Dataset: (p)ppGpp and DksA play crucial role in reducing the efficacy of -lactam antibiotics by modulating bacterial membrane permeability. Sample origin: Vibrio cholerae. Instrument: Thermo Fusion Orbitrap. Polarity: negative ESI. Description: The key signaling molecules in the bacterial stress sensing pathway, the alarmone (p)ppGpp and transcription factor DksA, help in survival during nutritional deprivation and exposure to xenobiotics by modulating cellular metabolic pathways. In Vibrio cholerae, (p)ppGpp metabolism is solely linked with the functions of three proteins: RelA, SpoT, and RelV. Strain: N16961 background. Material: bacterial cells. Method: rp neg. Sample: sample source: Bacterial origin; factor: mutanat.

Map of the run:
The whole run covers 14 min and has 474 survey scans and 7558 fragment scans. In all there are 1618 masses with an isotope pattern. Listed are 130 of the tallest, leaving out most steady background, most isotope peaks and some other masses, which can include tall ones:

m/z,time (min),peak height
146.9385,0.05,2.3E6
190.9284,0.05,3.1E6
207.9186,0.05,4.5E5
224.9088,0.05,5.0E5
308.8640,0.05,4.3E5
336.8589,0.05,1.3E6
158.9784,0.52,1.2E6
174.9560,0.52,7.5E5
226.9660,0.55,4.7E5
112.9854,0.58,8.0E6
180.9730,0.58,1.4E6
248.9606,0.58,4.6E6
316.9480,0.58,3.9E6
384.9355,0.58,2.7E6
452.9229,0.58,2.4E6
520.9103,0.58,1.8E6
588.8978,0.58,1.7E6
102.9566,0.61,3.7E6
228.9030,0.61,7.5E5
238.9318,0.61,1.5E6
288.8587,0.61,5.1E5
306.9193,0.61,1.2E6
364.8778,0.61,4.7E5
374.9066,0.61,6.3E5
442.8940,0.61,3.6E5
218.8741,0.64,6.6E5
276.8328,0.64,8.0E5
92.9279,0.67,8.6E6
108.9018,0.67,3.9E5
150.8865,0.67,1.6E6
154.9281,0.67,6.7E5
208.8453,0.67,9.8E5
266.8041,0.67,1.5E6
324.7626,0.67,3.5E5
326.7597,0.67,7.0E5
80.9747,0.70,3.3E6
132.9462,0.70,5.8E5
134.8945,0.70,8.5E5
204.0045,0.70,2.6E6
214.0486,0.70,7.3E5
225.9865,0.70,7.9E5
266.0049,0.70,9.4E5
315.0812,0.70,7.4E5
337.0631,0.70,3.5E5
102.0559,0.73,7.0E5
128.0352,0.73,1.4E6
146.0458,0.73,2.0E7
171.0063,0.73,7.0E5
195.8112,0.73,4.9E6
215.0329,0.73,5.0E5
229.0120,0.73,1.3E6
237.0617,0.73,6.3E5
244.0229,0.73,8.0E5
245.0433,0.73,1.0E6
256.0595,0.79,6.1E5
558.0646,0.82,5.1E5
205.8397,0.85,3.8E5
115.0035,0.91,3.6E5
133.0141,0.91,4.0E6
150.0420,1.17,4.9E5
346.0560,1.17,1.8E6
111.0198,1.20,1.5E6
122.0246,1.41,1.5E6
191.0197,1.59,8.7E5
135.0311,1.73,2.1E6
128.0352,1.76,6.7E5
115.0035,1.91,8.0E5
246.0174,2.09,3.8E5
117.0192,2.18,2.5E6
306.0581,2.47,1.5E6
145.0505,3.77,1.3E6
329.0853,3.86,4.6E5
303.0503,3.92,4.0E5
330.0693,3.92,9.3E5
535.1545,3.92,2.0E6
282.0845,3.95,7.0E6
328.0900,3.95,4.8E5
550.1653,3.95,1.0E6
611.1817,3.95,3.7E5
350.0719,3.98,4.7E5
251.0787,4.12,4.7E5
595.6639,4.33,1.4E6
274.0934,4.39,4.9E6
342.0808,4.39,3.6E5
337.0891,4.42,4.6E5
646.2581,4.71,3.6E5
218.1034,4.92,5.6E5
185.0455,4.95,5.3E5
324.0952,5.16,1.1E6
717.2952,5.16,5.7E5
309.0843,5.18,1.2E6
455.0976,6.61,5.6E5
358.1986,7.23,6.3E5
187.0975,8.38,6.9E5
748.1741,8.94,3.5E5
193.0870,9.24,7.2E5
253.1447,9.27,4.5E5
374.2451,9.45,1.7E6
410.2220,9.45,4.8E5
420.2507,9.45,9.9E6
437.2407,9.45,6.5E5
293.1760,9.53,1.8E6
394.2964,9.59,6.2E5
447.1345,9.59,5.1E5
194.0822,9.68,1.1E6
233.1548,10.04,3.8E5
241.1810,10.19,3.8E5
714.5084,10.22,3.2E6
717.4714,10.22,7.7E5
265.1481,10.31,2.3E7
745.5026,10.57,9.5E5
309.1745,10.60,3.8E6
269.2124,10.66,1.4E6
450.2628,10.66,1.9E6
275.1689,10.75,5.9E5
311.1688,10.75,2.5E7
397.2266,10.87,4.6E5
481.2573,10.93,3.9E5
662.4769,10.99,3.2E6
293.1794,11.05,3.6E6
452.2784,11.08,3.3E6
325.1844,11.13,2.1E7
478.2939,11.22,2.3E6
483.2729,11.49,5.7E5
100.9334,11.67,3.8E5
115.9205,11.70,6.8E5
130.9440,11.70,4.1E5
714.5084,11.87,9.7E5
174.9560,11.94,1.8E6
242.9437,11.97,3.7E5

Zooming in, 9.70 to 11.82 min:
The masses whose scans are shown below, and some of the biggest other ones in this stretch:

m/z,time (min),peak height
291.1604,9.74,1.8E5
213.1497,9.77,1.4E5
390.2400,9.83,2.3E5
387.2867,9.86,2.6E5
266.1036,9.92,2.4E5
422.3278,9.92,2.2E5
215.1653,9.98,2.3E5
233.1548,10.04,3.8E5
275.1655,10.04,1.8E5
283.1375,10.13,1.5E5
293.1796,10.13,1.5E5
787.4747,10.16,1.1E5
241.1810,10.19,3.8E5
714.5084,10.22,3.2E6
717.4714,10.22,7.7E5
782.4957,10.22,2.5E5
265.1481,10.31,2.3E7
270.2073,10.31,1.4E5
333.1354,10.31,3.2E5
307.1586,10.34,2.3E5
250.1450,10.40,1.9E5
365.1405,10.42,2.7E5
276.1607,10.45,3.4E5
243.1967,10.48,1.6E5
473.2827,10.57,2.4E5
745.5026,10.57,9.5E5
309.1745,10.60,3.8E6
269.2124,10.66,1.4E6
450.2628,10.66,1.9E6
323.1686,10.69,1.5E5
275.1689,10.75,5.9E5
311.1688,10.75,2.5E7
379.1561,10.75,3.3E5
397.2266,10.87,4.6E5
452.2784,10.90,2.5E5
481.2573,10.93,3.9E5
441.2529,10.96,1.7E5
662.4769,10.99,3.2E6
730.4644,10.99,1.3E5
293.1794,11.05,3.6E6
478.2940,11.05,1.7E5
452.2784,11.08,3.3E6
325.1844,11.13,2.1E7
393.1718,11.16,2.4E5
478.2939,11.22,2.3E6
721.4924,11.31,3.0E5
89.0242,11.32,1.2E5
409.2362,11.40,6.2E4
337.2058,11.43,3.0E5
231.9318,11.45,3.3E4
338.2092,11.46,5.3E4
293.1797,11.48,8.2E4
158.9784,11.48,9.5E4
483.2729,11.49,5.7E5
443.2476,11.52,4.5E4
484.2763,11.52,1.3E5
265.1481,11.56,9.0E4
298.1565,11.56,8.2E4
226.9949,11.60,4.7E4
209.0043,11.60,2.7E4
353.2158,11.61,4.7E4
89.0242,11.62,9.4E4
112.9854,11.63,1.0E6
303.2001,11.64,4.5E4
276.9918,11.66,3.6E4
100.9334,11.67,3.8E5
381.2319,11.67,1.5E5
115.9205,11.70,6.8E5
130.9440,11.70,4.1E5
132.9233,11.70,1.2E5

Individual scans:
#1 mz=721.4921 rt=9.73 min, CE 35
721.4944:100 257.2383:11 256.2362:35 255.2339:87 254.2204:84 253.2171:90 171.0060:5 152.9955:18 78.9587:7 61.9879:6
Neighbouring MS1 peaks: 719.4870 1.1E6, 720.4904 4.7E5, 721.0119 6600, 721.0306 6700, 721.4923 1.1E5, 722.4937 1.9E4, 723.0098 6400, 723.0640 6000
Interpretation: Best ion formula, uncertain: C38H72O10P-. What was isolated is the M+2 isotope of that ion.

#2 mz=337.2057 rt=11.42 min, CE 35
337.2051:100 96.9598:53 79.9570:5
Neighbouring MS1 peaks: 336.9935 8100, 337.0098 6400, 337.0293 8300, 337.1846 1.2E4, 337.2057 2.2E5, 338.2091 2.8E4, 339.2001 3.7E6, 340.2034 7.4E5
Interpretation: [M-H]- of C16H34O5S; probably 2-tetradecoxyethyl hydrogen sulfate, CCCCCCCCCCCCCCOCCOS(=O)(=O)O or a near isomer. Estimated probability 0.79. Class: Organic sulfuric acids and derivatives.
Peak formulas, by exact mass:
  96.9598 = HO4S-
  337.2051 = C16H33O5S- (precursor)

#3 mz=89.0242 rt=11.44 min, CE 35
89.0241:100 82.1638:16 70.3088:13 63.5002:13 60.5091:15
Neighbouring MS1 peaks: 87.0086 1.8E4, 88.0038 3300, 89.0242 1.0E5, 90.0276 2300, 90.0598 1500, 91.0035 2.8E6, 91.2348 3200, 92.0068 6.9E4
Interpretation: Best ion formula, uncertain: C3H5O3-. May be an in-source fragment.

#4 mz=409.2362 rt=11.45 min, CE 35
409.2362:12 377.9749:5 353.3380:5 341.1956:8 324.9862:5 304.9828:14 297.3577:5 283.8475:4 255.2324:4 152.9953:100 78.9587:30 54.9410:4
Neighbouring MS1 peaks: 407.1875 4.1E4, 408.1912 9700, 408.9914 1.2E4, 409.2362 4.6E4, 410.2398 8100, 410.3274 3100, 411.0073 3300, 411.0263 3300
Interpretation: Probably LPA 16:0, C19H39O7P, as [M-H]-. Estimated probability 0.81.
Peak formulas, by exact mass:
  78.9587 = O3P-
  152.9953 = C3H6O5P-
  255.2324 = C16H31O2-
  409.2362 = C19H38O7P- (precursor)

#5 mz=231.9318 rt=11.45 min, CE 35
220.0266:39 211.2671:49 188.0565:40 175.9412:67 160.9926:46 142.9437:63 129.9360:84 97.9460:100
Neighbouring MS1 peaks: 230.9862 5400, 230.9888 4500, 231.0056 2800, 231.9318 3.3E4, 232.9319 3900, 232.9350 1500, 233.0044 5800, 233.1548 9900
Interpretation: Likely inorganic or metal-containing ion. A better scan would help confirm this. Estimated probability 0.78.

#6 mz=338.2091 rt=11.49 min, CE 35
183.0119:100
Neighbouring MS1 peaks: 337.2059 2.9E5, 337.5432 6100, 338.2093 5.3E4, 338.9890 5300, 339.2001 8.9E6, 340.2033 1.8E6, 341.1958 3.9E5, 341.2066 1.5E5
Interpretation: Best ion formula, uncertain: C16H33O5S-. What was isolated is the M+1 isotope of that ion.

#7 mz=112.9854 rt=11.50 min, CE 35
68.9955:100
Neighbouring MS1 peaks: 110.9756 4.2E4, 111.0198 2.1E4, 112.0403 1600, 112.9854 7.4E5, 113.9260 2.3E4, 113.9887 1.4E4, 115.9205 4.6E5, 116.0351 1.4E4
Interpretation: [M-H]- of C2HF3O2, probably Trifluoroacetic acid, O=C(O)C(F)(F)F. Estimated probability 0.77. Class: Carboxylic acids and derivatives. A better scan would help confirm this.
Candidates for C2HF3O2 [M-H]-, with the chance of each:
  77% Trifluoroacetic acid, O=C(O)C(F)(F)F
  23% something else
Peak formulas, by exact mass:
  68.9955 = CF3-

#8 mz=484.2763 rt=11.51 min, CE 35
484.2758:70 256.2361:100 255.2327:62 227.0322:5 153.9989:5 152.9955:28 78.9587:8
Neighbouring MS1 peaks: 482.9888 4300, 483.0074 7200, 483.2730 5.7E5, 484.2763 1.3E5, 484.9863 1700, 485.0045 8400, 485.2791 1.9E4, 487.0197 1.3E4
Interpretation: Ion formula C22H44O9P-; adduct and structure open. What was isolated is the M+1 isotope of that ion.

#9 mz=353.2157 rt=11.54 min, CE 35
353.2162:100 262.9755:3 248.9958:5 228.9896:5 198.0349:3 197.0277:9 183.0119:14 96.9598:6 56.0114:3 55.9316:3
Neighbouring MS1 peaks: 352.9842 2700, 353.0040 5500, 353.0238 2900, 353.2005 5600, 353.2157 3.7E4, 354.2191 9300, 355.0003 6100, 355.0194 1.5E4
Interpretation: Ion formula C20H33O3S-; adduct and structure open. A better scan would help confirm this.

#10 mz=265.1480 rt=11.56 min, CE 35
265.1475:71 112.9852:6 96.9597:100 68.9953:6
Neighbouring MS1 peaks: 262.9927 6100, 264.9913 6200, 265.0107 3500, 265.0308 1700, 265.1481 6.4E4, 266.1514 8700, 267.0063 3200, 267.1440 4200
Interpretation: Likely formula C12H26O4S ([M-H]-, ion C12H25O4S-). Estimated probability 0.74. Class: Organic sulfuric acids and derivatives. A better scan would help confirm this.
Peak formulas, by exact mass:
  96.9597 = HO4S-
  265.1475 = C12H25O4S- (precursor)

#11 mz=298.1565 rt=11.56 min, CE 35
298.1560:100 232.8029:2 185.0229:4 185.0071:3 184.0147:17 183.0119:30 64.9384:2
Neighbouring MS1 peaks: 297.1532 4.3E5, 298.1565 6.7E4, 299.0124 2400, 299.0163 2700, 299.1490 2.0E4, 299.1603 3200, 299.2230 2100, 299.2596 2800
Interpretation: Likely formula C16H26O3S ([M-H]-, ion C16H25O3S-). Estimated probability 0.93. Class: Benzene and substituted derivatives. What was isolated is the M+1 isotope of that ion.

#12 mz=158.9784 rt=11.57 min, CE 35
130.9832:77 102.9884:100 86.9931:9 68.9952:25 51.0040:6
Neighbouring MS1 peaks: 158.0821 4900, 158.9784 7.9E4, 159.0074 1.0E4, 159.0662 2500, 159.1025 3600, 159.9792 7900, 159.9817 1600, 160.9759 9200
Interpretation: Probably not a sample metabolite as such: magnesium adduct ion, MgC3H3O6-. Estimated probability 0.86.

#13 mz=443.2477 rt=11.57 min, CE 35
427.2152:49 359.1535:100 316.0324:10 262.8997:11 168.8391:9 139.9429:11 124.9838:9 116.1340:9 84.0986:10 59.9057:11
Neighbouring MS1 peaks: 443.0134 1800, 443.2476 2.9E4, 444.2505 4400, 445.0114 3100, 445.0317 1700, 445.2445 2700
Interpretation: Tentative formulas, best first: C23H39O6S-, score 0.55. The first would be C23H40O6S as [M-H]-. Assuming C23H39O6S-: fragment formulas: 427.2152 C22H35O6S-, 359.1535 C17H27O6S-.

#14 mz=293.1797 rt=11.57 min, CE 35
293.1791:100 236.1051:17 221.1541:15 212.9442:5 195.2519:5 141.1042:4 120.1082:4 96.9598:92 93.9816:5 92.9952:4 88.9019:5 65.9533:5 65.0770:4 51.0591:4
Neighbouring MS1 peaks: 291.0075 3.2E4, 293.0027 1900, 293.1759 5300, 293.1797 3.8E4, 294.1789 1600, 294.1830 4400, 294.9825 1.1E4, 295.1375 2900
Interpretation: Likely formula C14H30O4S ([M-H]-, ion C14H29O4S-). A better scan would help confirm this. Estimated probability 0.73.
Candidates for C14H30O4S [M-H]-, with the chance of each:
  10% Myristyl sulfate, CCCCCCCCCCCCCCOS(=O)(=O)O
  9% sodium-tetradecyl-sulfate, CCCCC(CC)CCC(CC(C)C)OS(=O)(=O)O
  81% something else
Peak formulas, by exact mass:
  96.9598 = HO4S-
  221.1541 = C14H21O2-
  293.1791 = C14H29O4S- (precursor)

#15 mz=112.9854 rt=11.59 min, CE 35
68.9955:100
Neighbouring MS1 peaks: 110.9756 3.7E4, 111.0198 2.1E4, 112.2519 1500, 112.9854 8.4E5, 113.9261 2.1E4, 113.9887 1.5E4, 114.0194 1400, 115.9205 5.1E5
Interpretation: [M-H]- of C2HF3O2, probably Trifluoroacetic acid, O=C(O)C(F)(F)F. Estimated probability 0.77. Class: Carboxylic acids and derivatives. A better scan would help confirm this.
Candidates for C2HF3O2 [M-H]-, with the chance of each:
  77% Trifluoroacetic acid, O=C(O)C(F)(F)F
  23% something else
Peak formulas, by exact mass:
  68.9955 = CF3-

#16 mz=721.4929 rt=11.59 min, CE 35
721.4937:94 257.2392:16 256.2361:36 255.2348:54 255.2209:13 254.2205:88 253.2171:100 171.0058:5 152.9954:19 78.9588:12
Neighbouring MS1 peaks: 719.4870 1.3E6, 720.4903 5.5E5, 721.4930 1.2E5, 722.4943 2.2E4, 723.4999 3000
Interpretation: Ion formula C38H72O10P-; adduct and structure open. What was isolated is the M+2 isotope of that ion.

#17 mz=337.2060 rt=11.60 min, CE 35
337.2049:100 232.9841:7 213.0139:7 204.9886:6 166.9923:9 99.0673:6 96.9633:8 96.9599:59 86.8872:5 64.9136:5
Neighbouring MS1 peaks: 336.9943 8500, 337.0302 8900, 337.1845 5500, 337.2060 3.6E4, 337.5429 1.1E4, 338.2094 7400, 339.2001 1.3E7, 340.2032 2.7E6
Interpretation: [M-H]- of C16H34O5S; probably 2-tetradecoxyethyl hydrogen sulfate, CCCCCCCCCCCCCCOCCOS(=O)(=O)O or a near isomer. Estimated probability 0.75. Class: Organic sulfuric acids and derivatives. A better scan would help confirm this. The spectrum may be mixed.
Peak formulas, by exact mass:
  96.9599 = HO4S-
  337.2049 = C16H33O5S- (precursor)

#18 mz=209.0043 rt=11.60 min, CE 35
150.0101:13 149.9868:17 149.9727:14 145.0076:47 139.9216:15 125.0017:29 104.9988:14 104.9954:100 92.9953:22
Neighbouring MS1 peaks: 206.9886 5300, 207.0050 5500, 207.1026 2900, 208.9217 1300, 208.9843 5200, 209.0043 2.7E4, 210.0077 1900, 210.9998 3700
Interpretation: Ion formula C5H3F6O2-; adduct and structure open. Estimated probability 0.99.
Peak formulas, by exact mass:
  92.9953 = C3F3-
  104.9954 = C4F3-
  125.0017 = C4HF4-
  145.0076 = C4H2F5-

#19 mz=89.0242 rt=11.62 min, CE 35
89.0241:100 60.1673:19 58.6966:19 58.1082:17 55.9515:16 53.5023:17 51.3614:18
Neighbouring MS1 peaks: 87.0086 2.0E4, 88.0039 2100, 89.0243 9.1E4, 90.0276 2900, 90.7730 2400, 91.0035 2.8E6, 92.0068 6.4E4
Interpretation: Best ion formula, uncertain: C3H5O3-. May be an in-source fragment. Some main peaks are unassigned, so the spectrum may be mixed.

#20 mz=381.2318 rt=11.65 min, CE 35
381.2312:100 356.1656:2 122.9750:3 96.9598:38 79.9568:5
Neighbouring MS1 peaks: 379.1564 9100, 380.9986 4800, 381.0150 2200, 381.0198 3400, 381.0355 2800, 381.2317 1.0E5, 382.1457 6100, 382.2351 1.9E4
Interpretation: Best ion formula, uncertain: C18H37O6S-. A better scan would help confirm this. Estimated probability 0.86.
Peak formulas, by exact mass:
  96.9598 = HO4S-
  122.9750 = C2H3O4S-
  381.2312 = C18H37O6S- (precursor)

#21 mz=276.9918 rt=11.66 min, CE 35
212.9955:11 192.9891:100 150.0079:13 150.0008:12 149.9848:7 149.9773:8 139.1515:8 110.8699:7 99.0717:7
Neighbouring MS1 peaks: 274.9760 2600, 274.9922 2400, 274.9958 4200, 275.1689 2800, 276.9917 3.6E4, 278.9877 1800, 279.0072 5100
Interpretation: Ion formula C6H4F6NaO4-; adduct and structure open. Another ion of the same compound would help confirm this. Estimated probability 0.91.
Peak formulas, by exact mass:
  192.9891 = C5H2F4NaO2-
  212.9955 = C5H3F5NaO2-

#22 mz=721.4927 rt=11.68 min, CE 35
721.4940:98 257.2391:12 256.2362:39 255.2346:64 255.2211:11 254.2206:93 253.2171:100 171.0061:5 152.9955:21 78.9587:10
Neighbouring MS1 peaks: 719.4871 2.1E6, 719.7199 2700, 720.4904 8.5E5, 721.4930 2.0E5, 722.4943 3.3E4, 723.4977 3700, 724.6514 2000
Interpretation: Ion formula C38H72O10P-; adduct and structure open. What was isolated is the M+2 isotope of that ion.

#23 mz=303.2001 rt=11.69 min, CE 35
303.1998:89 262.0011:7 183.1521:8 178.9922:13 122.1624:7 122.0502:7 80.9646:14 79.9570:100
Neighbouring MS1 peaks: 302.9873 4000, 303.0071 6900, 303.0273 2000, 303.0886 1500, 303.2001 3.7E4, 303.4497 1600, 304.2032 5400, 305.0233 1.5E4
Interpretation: Tentative formulas, best first: C16H31O3S-, score 0.52. The first would be C16H32O3S as [M-H]-.

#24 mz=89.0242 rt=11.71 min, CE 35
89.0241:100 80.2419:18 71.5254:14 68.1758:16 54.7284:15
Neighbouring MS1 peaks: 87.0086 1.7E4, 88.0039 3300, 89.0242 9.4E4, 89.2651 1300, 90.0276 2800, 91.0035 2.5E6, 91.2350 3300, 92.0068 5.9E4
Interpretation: Best ion formula, uncertain: C3H5O3-. May be an in-source fragment.

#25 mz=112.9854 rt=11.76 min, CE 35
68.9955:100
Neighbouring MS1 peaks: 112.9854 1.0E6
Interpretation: [M-H]- of C2HF3O2, probably Trifluoroacetic acid, O=C(O)C(F)(F)F. Estimated probability 0.77. Class: Carboxylic acids and derivatives. A better scan would help confirm this. The spectrum may be mixed.
Candidates for C2HF3O2 [M-H]-, with the chance of each:
  77% Trifluoroacetic acid, O=C(O)C(F)(F)F
  23% something else
Peak formulas, by exact mass:
  68.9955 = CF3-

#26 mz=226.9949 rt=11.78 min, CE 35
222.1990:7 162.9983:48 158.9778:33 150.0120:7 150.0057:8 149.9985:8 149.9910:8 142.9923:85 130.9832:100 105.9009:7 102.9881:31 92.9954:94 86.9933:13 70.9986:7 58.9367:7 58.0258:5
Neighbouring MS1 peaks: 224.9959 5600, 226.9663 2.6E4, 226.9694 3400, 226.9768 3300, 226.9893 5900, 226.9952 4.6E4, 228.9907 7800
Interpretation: Best ion formula, uncertain: C5H2F7O2-. This spectrum alone may not be enough to confirm it. Estimated probability 0.83. The spectrum may be mixed.
Peak formulas, by exact mass:
  92.9954 = C3F3-
  142.9923 = C4F5-
  162.9983 = C4HF6-

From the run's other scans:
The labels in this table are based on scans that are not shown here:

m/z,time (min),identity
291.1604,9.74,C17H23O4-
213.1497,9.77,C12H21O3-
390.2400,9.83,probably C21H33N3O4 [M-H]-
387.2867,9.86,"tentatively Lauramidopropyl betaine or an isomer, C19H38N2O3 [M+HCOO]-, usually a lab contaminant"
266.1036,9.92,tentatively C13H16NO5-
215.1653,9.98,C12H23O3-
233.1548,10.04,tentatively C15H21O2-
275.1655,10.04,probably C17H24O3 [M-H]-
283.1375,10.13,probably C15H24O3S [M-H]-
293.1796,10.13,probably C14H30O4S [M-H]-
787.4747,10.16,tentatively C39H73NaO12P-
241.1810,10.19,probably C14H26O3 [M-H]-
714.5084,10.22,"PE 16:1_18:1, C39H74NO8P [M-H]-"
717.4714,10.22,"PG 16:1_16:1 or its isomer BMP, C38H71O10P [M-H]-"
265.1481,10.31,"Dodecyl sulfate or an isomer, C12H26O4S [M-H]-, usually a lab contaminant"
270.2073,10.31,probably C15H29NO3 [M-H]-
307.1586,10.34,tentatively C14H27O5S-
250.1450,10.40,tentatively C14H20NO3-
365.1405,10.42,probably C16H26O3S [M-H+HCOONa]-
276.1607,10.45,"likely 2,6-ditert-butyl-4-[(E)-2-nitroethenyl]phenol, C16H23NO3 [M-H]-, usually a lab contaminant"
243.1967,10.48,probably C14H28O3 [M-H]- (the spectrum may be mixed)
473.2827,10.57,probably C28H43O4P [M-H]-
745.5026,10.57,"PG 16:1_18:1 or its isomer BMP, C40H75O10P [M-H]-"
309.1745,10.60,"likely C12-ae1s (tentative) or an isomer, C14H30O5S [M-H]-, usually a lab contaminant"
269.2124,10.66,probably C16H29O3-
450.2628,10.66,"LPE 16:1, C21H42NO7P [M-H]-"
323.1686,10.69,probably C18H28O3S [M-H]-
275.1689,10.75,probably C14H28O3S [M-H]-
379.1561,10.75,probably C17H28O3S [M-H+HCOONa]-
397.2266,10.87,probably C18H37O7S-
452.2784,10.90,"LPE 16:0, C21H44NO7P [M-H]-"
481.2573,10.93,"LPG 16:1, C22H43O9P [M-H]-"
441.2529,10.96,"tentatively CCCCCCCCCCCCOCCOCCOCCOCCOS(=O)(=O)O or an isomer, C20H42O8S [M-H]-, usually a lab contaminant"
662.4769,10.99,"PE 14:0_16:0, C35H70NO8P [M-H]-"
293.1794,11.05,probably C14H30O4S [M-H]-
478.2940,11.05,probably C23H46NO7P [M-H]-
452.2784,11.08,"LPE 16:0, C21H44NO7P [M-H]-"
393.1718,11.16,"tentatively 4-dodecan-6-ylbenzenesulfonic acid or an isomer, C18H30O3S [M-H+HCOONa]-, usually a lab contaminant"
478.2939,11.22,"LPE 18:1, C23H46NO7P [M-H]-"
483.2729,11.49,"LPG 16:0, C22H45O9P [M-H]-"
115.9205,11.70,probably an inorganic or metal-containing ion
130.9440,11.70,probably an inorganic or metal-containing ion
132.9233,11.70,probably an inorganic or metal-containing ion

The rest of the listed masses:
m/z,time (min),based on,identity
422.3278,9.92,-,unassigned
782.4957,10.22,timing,probably [M-H+HCOONa]- of the molecule that gives 714.5084 (PE 16:1_18:1)
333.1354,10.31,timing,"probably [M-H+HCOONa]- of the molecule that gives 265.1481 (Dodecyl sulfate or an isomer), usually a lab contaminant"
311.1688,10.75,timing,probably [M-H]- of the molecule that gives 379.1561 (C17H28O3S)
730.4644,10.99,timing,probably [M-H+HCOONa]- of the molecule that gives 662.4769 (PE 14:0_16:0)
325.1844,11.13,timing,"probably [M-H]- of the molecule that gives 393.1718 (tentatively 4-dodecan-6-ylbenzenesulfonic acid or an isomer), usually a lab contaminant"
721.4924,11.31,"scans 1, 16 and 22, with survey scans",probably an isotope peak of 720.4904
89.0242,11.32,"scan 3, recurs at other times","tentatively C3H5O3- (perhaps background, or a peak's tail)"
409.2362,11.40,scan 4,"likely LPA 16:0, C19H39O7P [M-H]-"
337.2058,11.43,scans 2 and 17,"likely 2-tetradecoxyethyl hydrogen sulfate or an isomer, C16H34O5S [M-H]-, usually a lab contaminant"
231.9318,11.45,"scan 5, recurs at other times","probably an inorganic or metal-containing ion (perhaps background, or a peak's tail)"
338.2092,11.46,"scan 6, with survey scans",probably an isotope peak of 337.2058
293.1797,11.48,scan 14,probably C14H30O4S [M-H]-
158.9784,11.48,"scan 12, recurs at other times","probably a magnesium adduct ion (perhaps background, or a peak's tail)"
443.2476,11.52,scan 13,unassigned
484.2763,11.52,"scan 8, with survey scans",probably an isotope peak of 483.2729
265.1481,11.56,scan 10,probably C12H26O4S [M-H]-
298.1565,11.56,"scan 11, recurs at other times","perhaps an isotope peak of C16H25O3S- (perhaps background, or a peak's tail)"
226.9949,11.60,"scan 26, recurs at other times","tentatively C5H2F7O2- (the spectrum may be mixed) (perhaps background, or a peak's tail)"
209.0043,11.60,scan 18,C5H3F6O2-
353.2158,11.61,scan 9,probably C20H33O3S-
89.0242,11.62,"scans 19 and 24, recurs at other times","tentatively C3H5O3- (the spectrum may be mixed) (perhaps background, or a peak's tail)"
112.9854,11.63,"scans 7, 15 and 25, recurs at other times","likely Trifluoroacetic acid, C2HF3O2 [M-H]-, usually a lab contaminant (perhaps background, or a peak's tail)"
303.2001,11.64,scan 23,unassigned
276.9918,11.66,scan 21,probably C6H4F6NaO4-
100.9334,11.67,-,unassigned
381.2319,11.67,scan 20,tentatively C18H37O6S-

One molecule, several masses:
- At 10.22 min, 2 masses probably come from one molecule, PE 16:1_18:1 (C39H74NO8P): 714.5084 [M-H]- and 782.4957 [M-H+HCOONa]-.
- At 10.31 min, 2 masses probably come from one molecule, Dodecyl sulfate or an isomer (C12H26O4S), usually a lab contaminant: 265.1481 [M-H]- and 333.1354 [M-H+HCOONa]-.
- At 10.75 min, 2 masses probably come from one molecule, C17H28O3S: 379.1561 [M-H+HCOONa]- and 311.1688 [M-H]-.
- At 10.99 min, 2 masses probably come from one molecule, PE 14:0_16:0 (C35H70NO8P): 662.4769 [M-H]- and 730.4644 [M-H+HCOONa]-.
- At 11.16 min, 2 masses probably come from one molecule, tentatively 4-dodecan-6-ylbenzenesulfonic acid or an isomer (C18H30O3S), usually a lab contaminant: 393.1718 [M-H+HCOONa]- and 325.1844 [M-H]-.